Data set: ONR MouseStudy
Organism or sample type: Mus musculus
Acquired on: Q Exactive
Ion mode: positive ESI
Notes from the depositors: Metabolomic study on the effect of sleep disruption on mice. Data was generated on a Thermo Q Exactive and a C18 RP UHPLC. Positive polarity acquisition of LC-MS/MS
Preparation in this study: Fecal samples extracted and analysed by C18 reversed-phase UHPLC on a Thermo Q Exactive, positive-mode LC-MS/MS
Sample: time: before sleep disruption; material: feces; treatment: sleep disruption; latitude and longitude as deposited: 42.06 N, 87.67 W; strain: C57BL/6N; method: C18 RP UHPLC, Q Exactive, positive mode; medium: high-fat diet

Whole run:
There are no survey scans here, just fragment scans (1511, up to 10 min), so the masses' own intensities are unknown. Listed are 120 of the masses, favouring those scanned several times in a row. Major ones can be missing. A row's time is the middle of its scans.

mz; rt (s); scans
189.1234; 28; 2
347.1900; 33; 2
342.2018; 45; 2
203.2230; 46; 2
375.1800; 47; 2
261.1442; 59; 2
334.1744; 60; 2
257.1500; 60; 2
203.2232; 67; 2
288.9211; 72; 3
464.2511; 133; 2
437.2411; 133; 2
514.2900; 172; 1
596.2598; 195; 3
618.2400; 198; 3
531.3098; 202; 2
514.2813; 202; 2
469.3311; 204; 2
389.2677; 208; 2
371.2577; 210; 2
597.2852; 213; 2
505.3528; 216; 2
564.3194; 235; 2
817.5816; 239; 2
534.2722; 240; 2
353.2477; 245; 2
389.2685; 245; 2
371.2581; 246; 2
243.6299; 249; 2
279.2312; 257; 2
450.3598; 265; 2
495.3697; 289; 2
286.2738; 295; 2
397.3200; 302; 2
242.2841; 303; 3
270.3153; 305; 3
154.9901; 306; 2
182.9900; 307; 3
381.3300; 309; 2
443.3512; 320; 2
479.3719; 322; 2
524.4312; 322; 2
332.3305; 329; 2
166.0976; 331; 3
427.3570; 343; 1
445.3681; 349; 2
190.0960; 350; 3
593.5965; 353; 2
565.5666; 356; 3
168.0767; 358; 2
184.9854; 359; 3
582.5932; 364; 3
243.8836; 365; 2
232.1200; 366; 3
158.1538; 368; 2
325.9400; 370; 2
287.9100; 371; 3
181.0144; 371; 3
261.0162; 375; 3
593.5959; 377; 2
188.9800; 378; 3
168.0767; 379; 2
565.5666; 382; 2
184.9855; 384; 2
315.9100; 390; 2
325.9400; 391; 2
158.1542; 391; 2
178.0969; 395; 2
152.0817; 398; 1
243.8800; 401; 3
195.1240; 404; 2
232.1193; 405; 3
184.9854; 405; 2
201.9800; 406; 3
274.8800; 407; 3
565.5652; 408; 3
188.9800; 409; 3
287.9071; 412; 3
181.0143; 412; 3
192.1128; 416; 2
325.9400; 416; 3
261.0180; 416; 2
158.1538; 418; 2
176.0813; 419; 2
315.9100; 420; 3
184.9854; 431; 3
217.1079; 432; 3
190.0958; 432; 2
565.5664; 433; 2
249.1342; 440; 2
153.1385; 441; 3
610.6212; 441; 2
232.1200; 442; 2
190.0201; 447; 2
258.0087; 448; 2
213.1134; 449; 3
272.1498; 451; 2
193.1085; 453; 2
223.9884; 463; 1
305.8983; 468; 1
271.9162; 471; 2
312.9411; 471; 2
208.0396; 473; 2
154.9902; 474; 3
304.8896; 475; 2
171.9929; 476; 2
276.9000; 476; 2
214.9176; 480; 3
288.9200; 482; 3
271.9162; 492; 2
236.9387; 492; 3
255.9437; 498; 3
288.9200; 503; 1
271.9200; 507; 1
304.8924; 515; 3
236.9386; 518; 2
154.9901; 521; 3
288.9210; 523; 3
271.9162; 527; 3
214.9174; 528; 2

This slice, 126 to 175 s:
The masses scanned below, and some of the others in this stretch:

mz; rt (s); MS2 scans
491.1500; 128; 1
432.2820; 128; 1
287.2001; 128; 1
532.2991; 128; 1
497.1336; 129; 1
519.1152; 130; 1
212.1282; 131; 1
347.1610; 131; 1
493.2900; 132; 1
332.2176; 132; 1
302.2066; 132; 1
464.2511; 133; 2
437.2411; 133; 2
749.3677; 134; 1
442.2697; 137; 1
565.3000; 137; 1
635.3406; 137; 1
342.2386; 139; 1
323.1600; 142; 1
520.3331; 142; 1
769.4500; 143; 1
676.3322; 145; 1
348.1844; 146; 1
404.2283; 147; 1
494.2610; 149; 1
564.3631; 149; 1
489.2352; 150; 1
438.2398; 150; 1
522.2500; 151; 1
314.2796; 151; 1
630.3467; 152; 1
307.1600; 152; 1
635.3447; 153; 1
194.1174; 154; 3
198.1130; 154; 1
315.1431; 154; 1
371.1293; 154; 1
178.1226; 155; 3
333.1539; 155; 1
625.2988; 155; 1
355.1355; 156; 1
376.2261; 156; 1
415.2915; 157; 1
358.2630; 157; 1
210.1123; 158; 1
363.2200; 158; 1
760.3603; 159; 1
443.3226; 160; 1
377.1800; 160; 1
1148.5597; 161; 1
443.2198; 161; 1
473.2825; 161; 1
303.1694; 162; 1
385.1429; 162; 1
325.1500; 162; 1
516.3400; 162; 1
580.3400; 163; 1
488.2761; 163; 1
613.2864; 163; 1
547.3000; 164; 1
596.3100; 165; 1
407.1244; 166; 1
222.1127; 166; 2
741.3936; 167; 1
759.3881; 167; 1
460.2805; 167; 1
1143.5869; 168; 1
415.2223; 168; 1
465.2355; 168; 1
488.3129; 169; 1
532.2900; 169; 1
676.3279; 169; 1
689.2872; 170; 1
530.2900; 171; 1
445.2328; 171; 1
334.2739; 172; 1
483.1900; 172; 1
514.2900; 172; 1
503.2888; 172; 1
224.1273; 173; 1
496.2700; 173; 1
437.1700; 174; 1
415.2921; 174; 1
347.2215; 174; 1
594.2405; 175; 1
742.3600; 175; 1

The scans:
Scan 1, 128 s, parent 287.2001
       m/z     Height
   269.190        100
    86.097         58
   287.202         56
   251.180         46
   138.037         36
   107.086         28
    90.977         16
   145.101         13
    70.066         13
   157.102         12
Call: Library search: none. No formula scored well. Mass differences fit H2O to 269.190, 2 H2O to 251.180. Small ions: 157.102 C12H13+, 145.101 C11H13+, 107.086 C8H11+, 86.097 C5H12N+, 70.066 C4H8N+. Often a marker: 86.097 (leucine or isoleucine immonium); isomers are possible.

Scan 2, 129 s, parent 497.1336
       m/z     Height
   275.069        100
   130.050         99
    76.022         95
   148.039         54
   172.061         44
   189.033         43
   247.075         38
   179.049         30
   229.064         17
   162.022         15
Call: C20H25N4O9S+; most likely C20H24N4O9S as [M+H]+. No structure assigned. Likely class: Carboxylic acids and derivatives.
Peak formulas, by exact mass: 76.022: C2H6NS+ | 130.050: C5H8NO3+ | 148.039: C8H6NO2+ | 162.022: C5H8NO3S+ | 172.061: C7H10NO4+

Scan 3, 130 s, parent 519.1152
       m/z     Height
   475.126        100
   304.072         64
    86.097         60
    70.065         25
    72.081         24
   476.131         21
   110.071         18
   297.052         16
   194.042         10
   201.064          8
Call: Elutes with scan 2, and the two masses fit one molecule, C20H24N4O9S, as [M+H]+ there and [M+Na]+ here. So this ion is probably C20H24N4NaO9S+.
Peak formulas, by exact mass: 70.065: C4H8N+ | 72.081: C4H10N+ | 86.097: C5H12N+ | 110.071: C5H8N3+ | 475.126: C19H24N4NaO7S+ loss of CO2

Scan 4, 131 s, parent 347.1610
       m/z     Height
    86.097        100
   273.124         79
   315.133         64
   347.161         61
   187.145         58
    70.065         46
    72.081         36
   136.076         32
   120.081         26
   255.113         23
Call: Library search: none. Ranked ion formulas (unconfirmed): C18H23N2O5+, score 0.60. The first would be C18H22N2O5 as [M+H]+. If C18H23N2O5+: peaks explained: 315.133 C17H19N2O4+, 273.124 C15H17N2O3+, 255.113 C15H15N2O2+, 136.076 C8H10NO+, 120.081 C8H10N+, 86.097 C5H12N+, 72.081 C4H10N+, 70.065 C4H8N+.

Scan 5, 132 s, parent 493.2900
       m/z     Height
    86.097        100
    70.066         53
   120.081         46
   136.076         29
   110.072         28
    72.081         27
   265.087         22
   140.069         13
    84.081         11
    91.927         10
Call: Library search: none. No formula scored well. Small ions: 120.081 C8H10N+, 86.097 C5H12N+, 84.081 C5H10N+, 72.081 C4H10N+, 70.066 C4H8N+. Often a marker: 120.081 (phenylalanine immonium), 86.097 (leucine or isoleucine immonium), 70.066 (proline immonium); isomers are possible.

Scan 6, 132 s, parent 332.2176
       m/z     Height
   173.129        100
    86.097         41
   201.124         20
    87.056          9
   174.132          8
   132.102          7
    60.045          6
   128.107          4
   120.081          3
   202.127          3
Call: C15H30N3O5+; most likely C15H29N3O5 as [M+H]+. No structure assigned.
Possible structures for C15H29N3O5 [M+H]+ (probability): 16% Ser-Ile-Ile, CCC(C)C(NC(=O)C(NC(=O)C(N)CO)C(C)CC)C(=O)O | 10% Ser-Ile-Leu, CCC(C)C(NC(=O)C(N)CO)C(=O)NC(CC(C)C)C(=O)O | 4% Ser-Leu-Leu, CC(C)CC(NC(=O)C(CC(C)C)NC(=O)C(N)CO)C(=O)O | 4% Ser-Leu-Ile, CCC(C)C(NC(=O)C(CC(C)C)NC(=O)C(N)CO)C(=O)O | 66% other
Peak formulas, by exact mass: 60.045: C2H6NO+ | 86.097: C5H12N+ | 87.056: C3H7N2O+ | 128.107: C7H14NO+ | 132.102: C6H14NO2+ | 173.129: C8H17N2O2+ loss of C7H13NO3 | 201.124: C9H17N2O3+ loss of C6H13NO2

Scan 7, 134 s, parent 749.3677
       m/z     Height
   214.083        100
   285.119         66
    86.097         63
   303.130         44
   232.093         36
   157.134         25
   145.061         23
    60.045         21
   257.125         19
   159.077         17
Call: Tentative composition C30H53N8O14+.
Peak formulas, by exact mass: 60.045: C2H6NO+ | 86.097: C5H12N+ | 145.061: C5H9N2O3+ | 157.134: C8H17N2O+ | 159.077: C6H11N2O3+

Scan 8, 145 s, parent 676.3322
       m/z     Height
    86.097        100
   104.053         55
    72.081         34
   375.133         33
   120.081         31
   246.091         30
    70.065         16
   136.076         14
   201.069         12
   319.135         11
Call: C28H50N7O10S+; most likely C28H49N7O10S as [M+H]+. No structure assigned. Likely class: Carboxylic acids and derivatives.
Peak formulas, by exact mass: 70.065: C4H8N+ | 72.081: C4H10N+ | 86.097: C5H12N+ | 104.053: C4H10NS+ | 120.081: C8H10N+ | 136.076: C8H10NO+

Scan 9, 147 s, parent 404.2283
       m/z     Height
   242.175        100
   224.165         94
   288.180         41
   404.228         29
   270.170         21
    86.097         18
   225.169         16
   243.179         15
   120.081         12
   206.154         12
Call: C19H34NO8+; most likely C19H33NO8 as [M+H]+. No structure assigned.
Peak formulas, by exact mass: 86.097: C5H12N+ | 120.081: C8H10N+ | 206.154: C13H20NO+ loss of C6H14O7 | 224.165: C13H22NO2+ loss of C6H12O6 | 242.175: C13H24NO3+ loss of C6H10O5 | 270.170: C14H24NO4+ loss of C5H10O4 | 288.180: C14H26NO5+ loss of C5H8O3 | 404.228: precursor

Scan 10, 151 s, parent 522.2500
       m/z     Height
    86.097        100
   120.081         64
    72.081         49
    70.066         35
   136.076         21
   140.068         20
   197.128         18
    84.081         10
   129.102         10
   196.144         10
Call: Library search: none. No formula scored well. Small ions: 136.076 C8H10NO+, 120.081 C8H10N+, 86.097 C5H12N+, 84.081 C5H10N+, 72.081 C4H10N+, 70.066 C4H8N+. Often a marker: 136.076 (tyrosine immonium), 120.081 (phenylalanine immonium), 86.097 (leucine or isoleucine immonium); isomers are possible.

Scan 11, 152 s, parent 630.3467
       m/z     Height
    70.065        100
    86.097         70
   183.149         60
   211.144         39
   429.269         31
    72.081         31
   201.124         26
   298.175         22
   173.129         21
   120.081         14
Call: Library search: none. No formula scored well. Small ions: 120.081 C8H10N+, 86.097 C5H12N+, 72.081 C4H10N+, 70.065 C4H8N+. Often a marker: 86.097 (leucine or isoleucine immonium), 70.065 (proline immonium); isomers are possible.

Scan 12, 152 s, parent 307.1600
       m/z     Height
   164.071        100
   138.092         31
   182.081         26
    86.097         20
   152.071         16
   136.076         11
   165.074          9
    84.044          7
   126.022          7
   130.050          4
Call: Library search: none. No formula scored well. Small ions: 138.092 C8H12NO+, 136.076 C8H10NO+, 86.097 C5H12N+, 84.044 C4H6NO+. Often a marker: 86.097 (leucine or isoleucine immonium); isomers are possible.

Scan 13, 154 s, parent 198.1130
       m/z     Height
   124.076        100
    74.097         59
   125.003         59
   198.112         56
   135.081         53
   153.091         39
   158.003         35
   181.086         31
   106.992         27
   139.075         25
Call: Tentative composition C10H16NO3+.
Peak formulas, by exact mass: 74.097: C4H12N+ loss of C6H4O3 | 124.076: C7H10NO+ loss of C3H6O2 | 135.081: C9H11O+ loss of CH5NO2 | 139.075: C8H11O2+ loss of C2H5NO | 153.091: C9H13O2+ loss of CH3NO | 181.086: C10H13O3+ loss of NH3 | 198.112: precursor

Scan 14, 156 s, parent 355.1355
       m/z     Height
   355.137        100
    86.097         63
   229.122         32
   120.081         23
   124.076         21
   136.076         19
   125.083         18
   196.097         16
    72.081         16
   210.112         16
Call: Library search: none. No formula scored well. Small ions: 136.076 C8H10NO+, 120.081 C8H10N+, 86.097 C5H12N+, 72.081 C4H10N+. Often a marker: 136.076 (tyrosine immonium), 120.081 (phenylalanine immonium), 86.097 (leucine or isoleucine immonium); isomers are possible.

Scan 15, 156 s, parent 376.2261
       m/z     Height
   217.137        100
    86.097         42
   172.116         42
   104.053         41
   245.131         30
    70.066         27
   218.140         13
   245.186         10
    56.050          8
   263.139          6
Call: Tentative composition C17H34N3O4S+. This scan alone may not settle the call.
Peak formulas, by exact mass: 56.050: C3H6N+ | 70.066: C4H8N+ | 86.097: C5H12N+ | 104.053: C4H10NS+ | 172.116: C9H18NS+ | 217.137: C10H21N2OS+ loss of C7H13NO3 | 245.131: C11H21N2O2S+ loss of C6H13NO2 | 245.186: C12H25N2O3+ loss of C5H9NOS

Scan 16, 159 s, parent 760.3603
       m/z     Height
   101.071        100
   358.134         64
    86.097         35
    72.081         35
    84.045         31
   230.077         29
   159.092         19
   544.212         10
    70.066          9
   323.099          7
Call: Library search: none. No formula scored well. Small ions: 159.092 C10H11N2+, 101.071 C4H9N2O+, 86.097 C5H12N+, 84.045 C4H6NO+, 72.081 C4H10N+, 70.066 C4H8N+. Often a marker: 159.092 (tryptophan immonium), 84.045 (glutamate or glutamine fragment); isomers are possible.

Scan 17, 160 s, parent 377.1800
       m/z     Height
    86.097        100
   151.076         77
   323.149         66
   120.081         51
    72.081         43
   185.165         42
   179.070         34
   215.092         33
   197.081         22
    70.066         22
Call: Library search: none. No formula scored well. Mass differences fit 3 H2O to 323.149. Small ions: 120.081 C8H10N+, 86.097 C5H12N+, 72.081 C4H10N+, 70.066 C4H8N+. Often a marker: 120.081 (phenylalanine immonium), 86.097 (leucine or isoleucine immonium), 70.066 (proline immonium); isomers are possible.

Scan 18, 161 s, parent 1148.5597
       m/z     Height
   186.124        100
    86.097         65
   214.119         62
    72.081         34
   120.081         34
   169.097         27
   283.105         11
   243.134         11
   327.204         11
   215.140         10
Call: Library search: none. No formula scored well. Small ions: 120.081 C8H10N+, 86.097 C5H12N+, 72.081 C4H10N+. Often a marker: 120.081 (phenylalanine immonium), 86.097 (leucine or isoleucine immonium); isomers are possible.

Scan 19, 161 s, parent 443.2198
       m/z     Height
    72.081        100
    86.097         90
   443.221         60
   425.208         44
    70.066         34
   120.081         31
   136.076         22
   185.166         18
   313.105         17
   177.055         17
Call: Tentative composition C24H31N2O6+.
Peak formulas, by exact mass: 70.066: C4H8N+ | 72.081: C4H10N+ | 86.097: C5H12N+ | 120.081: C8H10N+ | 136.076: C8H10NO+ | 177.055: C10H9O3+ | 185.166: C10H21N2O+ | 425.208: C24H29N2O5+ loss of H2O | 443.221: precursor

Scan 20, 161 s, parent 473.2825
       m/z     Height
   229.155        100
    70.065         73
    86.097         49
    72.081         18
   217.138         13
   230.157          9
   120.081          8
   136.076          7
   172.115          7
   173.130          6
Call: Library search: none. Ranked ion formulas (unconfirmed): C27H41N2O3S+, score 0.24. Small ions: 120.081 C8H10N+, 86.097 C5H12N+, 72.081 C4H10N+, 70.065 C4H8N+. Often a marker: 86.097 (leucine or isoleucine immonium), 70.065 (proline immonium); isomers are possible.

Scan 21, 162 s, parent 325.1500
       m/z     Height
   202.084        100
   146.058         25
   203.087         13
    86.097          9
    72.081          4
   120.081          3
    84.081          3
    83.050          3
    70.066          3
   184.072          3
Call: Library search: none. Ranked ion formulas (unconfirmed): C14H21N4O5+, score 0.42. Small ions: 86.097 C5H12N+.

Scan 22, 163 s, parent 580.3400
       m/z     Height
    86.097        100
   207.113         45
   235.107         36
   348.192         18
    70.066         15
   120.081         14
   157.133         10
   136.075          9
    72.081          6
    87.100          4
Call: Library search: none. No formula scored well. Small ions: 120.081 C8H10N+, 86.097 C5H12N+, 72.081 C4H10N+, 70.066 C4H8N+. Often a marker: 86.097 (leucine or isoleucine immonium), 70.066 (proline immonium); isomers are possible.

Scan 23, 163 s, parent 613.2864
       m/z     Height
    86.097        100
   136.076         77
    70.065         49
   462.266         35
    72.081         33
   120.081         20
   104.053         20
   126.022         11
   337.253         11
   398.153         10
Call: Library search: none. No formula scored well. Small ions: 136.076 C8H10NO+, 120.081 C8H10N+, 86.097 C5H12N+, 72.081 C4H10N+, 70.065 C4H8N+. Often a marker: 136.076 (tyrosine immonium), 120.081 (phenylalanine immonium), 86.097 (leucine or isoleucine immonium); isomers are possible.

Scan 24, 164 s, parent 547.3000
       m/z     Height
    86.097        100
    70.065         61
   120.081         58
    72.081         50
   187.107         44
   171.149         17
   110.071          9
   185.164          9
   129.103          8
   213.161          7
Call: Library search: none. Ranked ion formulas (unconfirmed): C29H43N2O8+, score 0.20. Small ions: 129.103 C6H13N2O+, 120.081 C8H10N+, 86.097 C5H12N+, 72.081 C4H10N+, 70.065 C4H8N+. Often a marker: 120.081 (phenylalanine immonium), 86.097 (leucine or isoleucine immonium), 70.065 (proline immonium); isomers are possible.

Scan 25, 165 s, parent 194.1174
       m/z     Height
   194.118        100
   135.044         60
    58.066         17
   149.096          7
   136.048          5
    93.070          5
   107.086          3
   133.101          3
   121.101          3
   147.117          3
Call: Ion formula C11H16NO2+; adduct and structure open.
Peak formulas, by exact mass: 58.066: C3H8N+ loss of C8H8O2 | 93.070: C7H9+ loss of C4H7NO2 | 107.086: C8H11+ loss of C3H5NO2 | 121.101: C9H13+ loss of C2H3NO2 | 133.101: C10H13+ loss of CH3NO2 | 135.044: C8H7O2+ loss of C3H9N | 149.096: C10H13O+ loss of CH3NO | 194.118: precursor

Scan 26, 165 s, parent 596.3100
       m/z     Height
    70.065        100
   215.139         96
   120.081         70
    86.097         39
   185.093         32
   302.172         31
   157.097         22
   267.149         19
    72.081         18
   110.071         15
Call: C31H42N5O7+; most likely C31H41N5O7 as [M+H]+. No structure assigned. Likely class: Polypeptides. This scan alone may not settle the call.
Possible structures for C31H41N5O7 [M+H]+ (probability): 13% CCC(C)C(NC(=O)C(N)Cc1ccc(O)cc1)C(=O)N1CCCC1C(=O)NC(Cc1ccccc1)C(=O)NCC(=O)O (in silico) | 87% other
Peak formulas, by exact mass: 70.065: C4H8N+ | 72.081: C4H10N+ | 86.097: C5H12N+ | 110.071: C5H8N3+ | 120.081: C8H10N+ | 157.097: C7H13N2O2+ | 185.093: C8H13N2O3+ | 215.139: C10H19N2O3+ | 267.149: C17H19N2O+ | 302.172: C13H24N3O5+

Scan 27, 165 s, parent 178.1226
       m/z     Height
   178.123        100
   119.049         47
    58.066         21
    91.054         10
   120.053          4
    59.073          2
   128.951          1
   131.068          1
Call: Ion formula C11H16NO+; adduct and structure open. Likely class: Benzene and substituted derivatives.
Possible structures for C11H16NO [M]+ (probability): 34% (3-formylphenyl)methyl-trimethylazanium, C[N+](C)(C)Cc1cccc(C=O)c1 | 27% (2-formylphenyl)methyl-trimethylazanium, C[N+](C)(C)Cc1ccccc1C=O | 16% trimethyl(phenacyl)azanium, C[N+](C)(C)CC(=O)c1ccccc1 | 4% (4-formylphenyl)methyl-trimethylazanium, C[N+](C)(C)Cc1ccc(C=O)cc1 | 19% other
Peak formulas, by exact mass: 58.066: C3H8N+ loss of C8H8O | 91.054: C7H7+ loss of C4H9NO | 119.049: C8H7O+ loss of C3H9N | 178.123: precursor

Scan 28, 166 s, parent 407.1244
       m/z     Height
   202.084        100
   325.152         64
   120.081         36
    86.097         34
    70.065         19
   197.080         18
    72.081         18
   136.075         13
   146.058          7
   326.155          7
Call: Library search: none. No formula scored well. Small ions: 120.081 C8H10N+, 86.097 C5H12N+, 72.081 C4H10N+, 70.065 C4H8N+. Often a marker: 120.081 (phenylalanine immonium), 86.097 (leucine or isoleucine immonium), 70.065 (proline immonium); isomers are possible.

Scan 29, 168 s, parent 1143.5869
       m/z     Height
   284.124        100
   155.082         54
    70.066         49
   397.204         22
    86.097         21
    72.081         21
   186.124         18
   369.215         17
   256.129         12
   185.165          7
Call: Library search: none. No formula scored well. Small ions: 86.097 C5H12N+, 72.081 C4H10N+, 70.066 C4H8N+. Often a marker: 86.097 (leucine or isoleucine immonium), 70.066 (proline immonium); isomers are possible.

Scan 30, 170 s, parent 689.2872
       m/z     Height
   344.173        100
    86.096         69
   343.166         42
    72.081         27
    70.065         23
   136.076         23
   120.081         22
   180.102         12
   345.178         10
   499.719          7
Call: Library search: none. No formula scored well. Small ions: 136.076 C8H10NO+, 120.081 C8H10N+, 86.096 C5H12N+, 72.081 C4H10N+, 70.065 C4H8N+. Often a marker: 136.076 (tyrosine immonium), 120.081 (phenylalanine immonium), 86.096 (leucine or isoleucine immonium); isomers are possible.

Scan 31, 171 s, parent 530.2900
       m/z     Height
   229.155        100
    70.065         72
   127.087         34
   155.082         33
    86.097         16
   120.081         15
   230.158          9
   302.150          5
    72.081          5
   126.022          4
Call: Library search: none. Ranked ion formulas (unconfirmed): C25H44N3O7S+, score 0.12. Small ions: 120.081 C8H10N+, 86.097 C5H12N+, 72.081 C4H10N+, 70.065 C4H8N+. Often a marker: 120.081 (phenylalanine immonium), 86.097 (leucine or isoleucine immonium), 70.065 (proline immonium); isomers are possible.

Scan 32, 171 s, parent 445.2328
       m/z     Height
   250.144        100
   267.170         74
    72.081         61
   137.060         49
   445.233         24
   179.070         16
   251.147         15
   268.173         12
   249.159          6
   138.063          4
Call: Tentatively JBIR-94, COc1cc(CCC(=O)NCCCCNC(=O)CCc2ccc(O)c(OC)c2)ccc1O (C24H32N2O6, [M+H]+).
Possible structures for C24H32N2O6 [M+H]+ (probability): 70% JBIR-94, COc1cc(CCC(=O)NCCCCNC(=O)CCc2ccc(O)c(OC)c2)ccc1O | 30% other
Peak formulas, by exact mass: 72.081: C4H10N+ | 137.060: C8H9O2+ | 179.070: C10H11O3+ | 249.159: C14H21N2O2+ loss of C10H12O4 | 250.144: C14H20NO3+ loss of C10H13NO3 | 267.170: C14H23N2O3+ loss of C10H10O3 | 445.233: precursor

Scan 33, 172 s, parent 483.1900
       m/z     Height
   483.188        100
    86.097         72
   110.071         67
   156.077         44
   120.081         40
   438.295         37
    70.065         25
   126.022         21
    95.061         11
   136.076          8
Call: Elutes with scan 32, and together they fit one molecule, C24H32N2O6, as [M+H]+ there and [M+K]+ here. Going by this scan only: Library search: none. No formula scored well. Small ions: 136.076 C8H10NO+, 120.081 C8H10N+, 95.061 C5H7N2+, 86.097 C5H12N+, 70.065 C4H8N+. Often a marker: 120.081 (phenylalanine immonium), 86.097 (leucine or isoleucine immonium), 70.065 (proline immonium); isomers are possible.

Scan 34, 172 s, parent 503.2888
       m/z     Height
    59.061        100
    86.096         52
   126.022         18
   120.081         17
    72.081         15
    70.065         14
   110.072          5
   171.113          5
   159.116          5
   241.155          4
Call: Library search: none. Ranked ion formulas (unconfirmed): C23H43N4O6S+, score 0.09. Small ions: 120.081 C8H10N+, 86.096 C5H12N+, 72.081 C4H10N+, 70.065 C4H8N+, 59.061 C2H7N2+. Often a marker: 120.081 (phenylalanine immonium), 86.096 (leucine or isoleucine immonium); isomers are possible.

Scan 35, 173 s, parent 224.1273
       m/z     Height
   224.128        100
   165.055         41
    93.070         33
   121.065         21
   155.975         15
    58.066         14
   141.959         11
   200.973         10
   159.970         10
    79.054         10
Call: Ion formula C12H18NO3+; adduct and structure open.
Peak formulas, by exact mass: 58.066: C3H8N+ loss of C9H10O3 | 79.054: C6H7+ loss of C6H11NO3 | 93.070: C7H9+ loss of C5H9NO3 | 121.065: C8H9O+ loss of C4H9NO2 | 165.055: C9H9O3+ loss of C3H9N | 224.128: precursor

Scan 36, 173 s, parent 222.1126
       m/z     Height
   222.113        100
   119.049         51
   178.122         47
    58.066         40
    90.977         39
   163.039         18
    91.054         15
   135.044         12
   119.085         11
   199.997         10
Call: Ion formula C12H16NO3+; adduct and structure open.
Possible structures for C12H16NO3 [M]+ (probability): 9% C[N+](C)(C)CC(=O)c1ccc(C(=O)O)cc1 (in silico) | 7% C[N+](C)(C)C(C(=O)O)C(=O)c1ccccc1 (in silico) | 84% other
Peak formulas, by exact mass: 58.066: C3H8N+ loss of C9H8O3 | 91.054: C7H7+ loss of C5H9NO3 | 119.049: C8H7O+ loss of C4H9NO2 | 119.085: C9H11+ loss of C3H5NO3 | 135.044: C8H7O2+ loss of C4H9NO | 163.039: C9H7O3+ loss of C3H9N | 178.122: C11H16NO+ loss of CO2 | 222.113: precursor

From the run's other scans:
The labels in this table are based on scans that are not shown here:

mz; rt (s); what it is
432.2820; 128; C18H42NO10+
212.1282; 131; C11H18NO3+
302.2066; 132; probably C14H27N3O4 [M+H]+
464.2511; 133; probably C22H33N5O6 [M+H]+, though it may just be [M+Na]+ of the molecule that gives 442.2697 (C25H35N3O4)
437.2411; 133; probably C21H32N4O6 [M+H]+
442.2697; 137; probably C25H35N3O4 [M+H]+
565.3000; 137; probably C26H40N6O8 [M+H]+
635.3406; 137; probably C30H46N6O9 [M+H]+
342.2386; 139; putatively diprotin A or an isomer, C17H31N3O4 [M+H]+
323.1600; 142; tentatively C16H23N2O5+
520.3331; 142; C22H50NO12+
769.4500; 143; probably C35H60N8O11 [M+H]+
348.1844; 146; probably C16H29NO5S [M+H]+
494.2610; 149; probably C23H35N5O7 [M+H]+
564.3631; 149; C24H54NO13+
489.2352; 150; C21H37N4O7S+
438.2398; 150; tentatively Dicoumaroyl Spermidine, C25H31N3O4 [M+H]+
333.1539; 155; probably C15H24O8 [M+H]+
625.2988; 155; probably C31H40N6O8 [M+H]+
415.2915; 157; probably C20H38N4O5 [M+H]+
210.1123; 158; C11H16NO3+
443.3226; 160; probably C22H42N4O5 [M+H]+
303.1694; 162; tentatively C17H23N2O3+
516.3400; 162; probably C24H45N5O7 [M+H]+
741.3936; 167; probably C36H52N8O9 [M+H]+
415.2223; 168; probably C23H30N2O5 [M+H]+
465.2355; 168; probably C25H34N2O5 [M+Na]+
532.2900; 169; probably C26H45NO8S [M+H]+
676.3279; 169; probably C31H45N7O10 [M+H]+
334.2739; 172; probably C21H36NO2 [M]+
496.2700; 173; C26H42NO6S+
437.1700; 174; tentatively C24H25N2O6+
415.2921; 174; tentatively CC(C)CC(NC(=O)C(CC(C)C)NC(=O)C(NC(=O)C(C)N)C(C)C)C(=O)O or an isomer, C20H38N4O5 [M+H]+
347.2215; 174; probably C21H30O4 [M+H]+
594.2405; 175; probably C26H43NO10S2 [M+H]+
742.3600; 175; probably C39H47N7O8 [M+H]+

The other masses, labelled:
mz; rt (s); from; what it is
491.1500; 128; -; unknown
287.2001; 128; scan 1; unknown
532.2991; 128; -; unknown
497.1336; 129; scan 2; probably C20H24N4O9S [M+H]+
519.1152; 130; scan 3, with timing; probably [M+Na]+ of the molecule that gives 497.1336 (C20H24N4O9S)
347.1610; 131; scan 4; unknown
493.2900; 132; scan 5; unknown
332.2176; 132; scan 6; probably C15H29N3O5 [M+H]+
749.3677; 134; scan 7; tentatively C30H53N8O14+
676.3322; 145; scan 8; probably C28H49N7O10S [M+H]+
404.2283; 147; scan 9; probably C19H33NO8 [M+H]+
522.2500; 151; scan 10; unknown
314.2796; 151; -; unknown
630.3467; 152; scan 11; unknown
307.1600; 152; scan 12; unknown
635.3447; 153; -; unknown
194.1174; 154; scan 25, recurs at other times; C11H16NO2+ (perhaps background, or a peak's tail)
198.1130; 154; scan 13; tentatively C10H16NO3+
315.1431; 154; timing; probably [M+H-H2O]+ of the molecule that gives 333.1539 (C15H24O8)
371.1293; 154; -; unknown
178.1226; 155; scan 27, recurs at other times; C11H16NO+ (perhaps background, or a peak's tail)
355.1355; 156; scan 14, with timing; probably [M+Na]+ of the molecule that gives 333.1539 (C15H24O8)
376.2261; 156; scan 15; tentatively C17H34N3O4S+
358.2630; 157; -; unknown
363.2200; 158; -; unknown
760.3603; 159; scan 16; unknown
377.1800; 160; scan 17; unknown
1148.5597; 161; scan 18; unknown
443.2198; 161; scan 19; tentatively C24H31N2O6+
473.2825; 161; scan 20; unknown
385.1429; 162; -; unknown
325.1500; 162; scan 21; unknown
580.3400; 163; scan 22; unknown
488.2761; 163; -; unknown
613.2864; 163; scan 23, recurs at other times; unknown (perhaps background, or a peak's tail)
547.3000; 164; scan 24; unknown
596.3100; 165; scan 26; probably C31H41N5O7 [M+H]+
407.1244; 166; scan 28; unknown
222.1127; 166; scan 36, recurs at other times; C12H16NO3+ (perhaps background, or a peak's tail)
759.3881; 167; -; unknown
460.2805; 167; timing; probably [M+NH4]+ of the molecule that gives 465.2355 (C25H34N2O5)
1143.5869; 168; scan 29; unknown
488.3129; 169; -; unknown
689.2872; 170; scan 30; unknown
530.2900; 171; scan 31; unknown
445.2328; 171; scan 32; tentatively JBIR-94, C24H32N2O6 [M+H]+
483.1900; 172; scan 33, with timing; probably [M+K]+ of the molecule that gives 445.2328 (tentatively JBIR-94)
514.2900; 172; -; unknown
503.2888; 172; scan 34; unknown
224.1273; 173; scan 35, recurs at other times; C12H18NO3+ (perhaps background, or a peak's tail)

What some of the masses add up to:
- At 129 s, 2 masses probably come from one molecule, C20H24N4O9S: 497.1336 [M+H]+ and 519.1152 [M+Na]+.
- At 155 s, 3 masses probably come from one molecule, C15H24O8: 333.1539 [M+H]+, 355.1355 [M+Na]+ and 315.1431 [M+H-H2O]+.
- At 168 s, 2 masses probably come from one molecule, C25H34N2O5: 465.2355 [M+Na]+ and 460.2805 [M+NH4]+.
- At 171 s, 2 masses probably come from one molecule, tentatively JBIR-94 (C24H32N2O6): 445.2328 [M+H]+ and 483.1900 [M+K]+.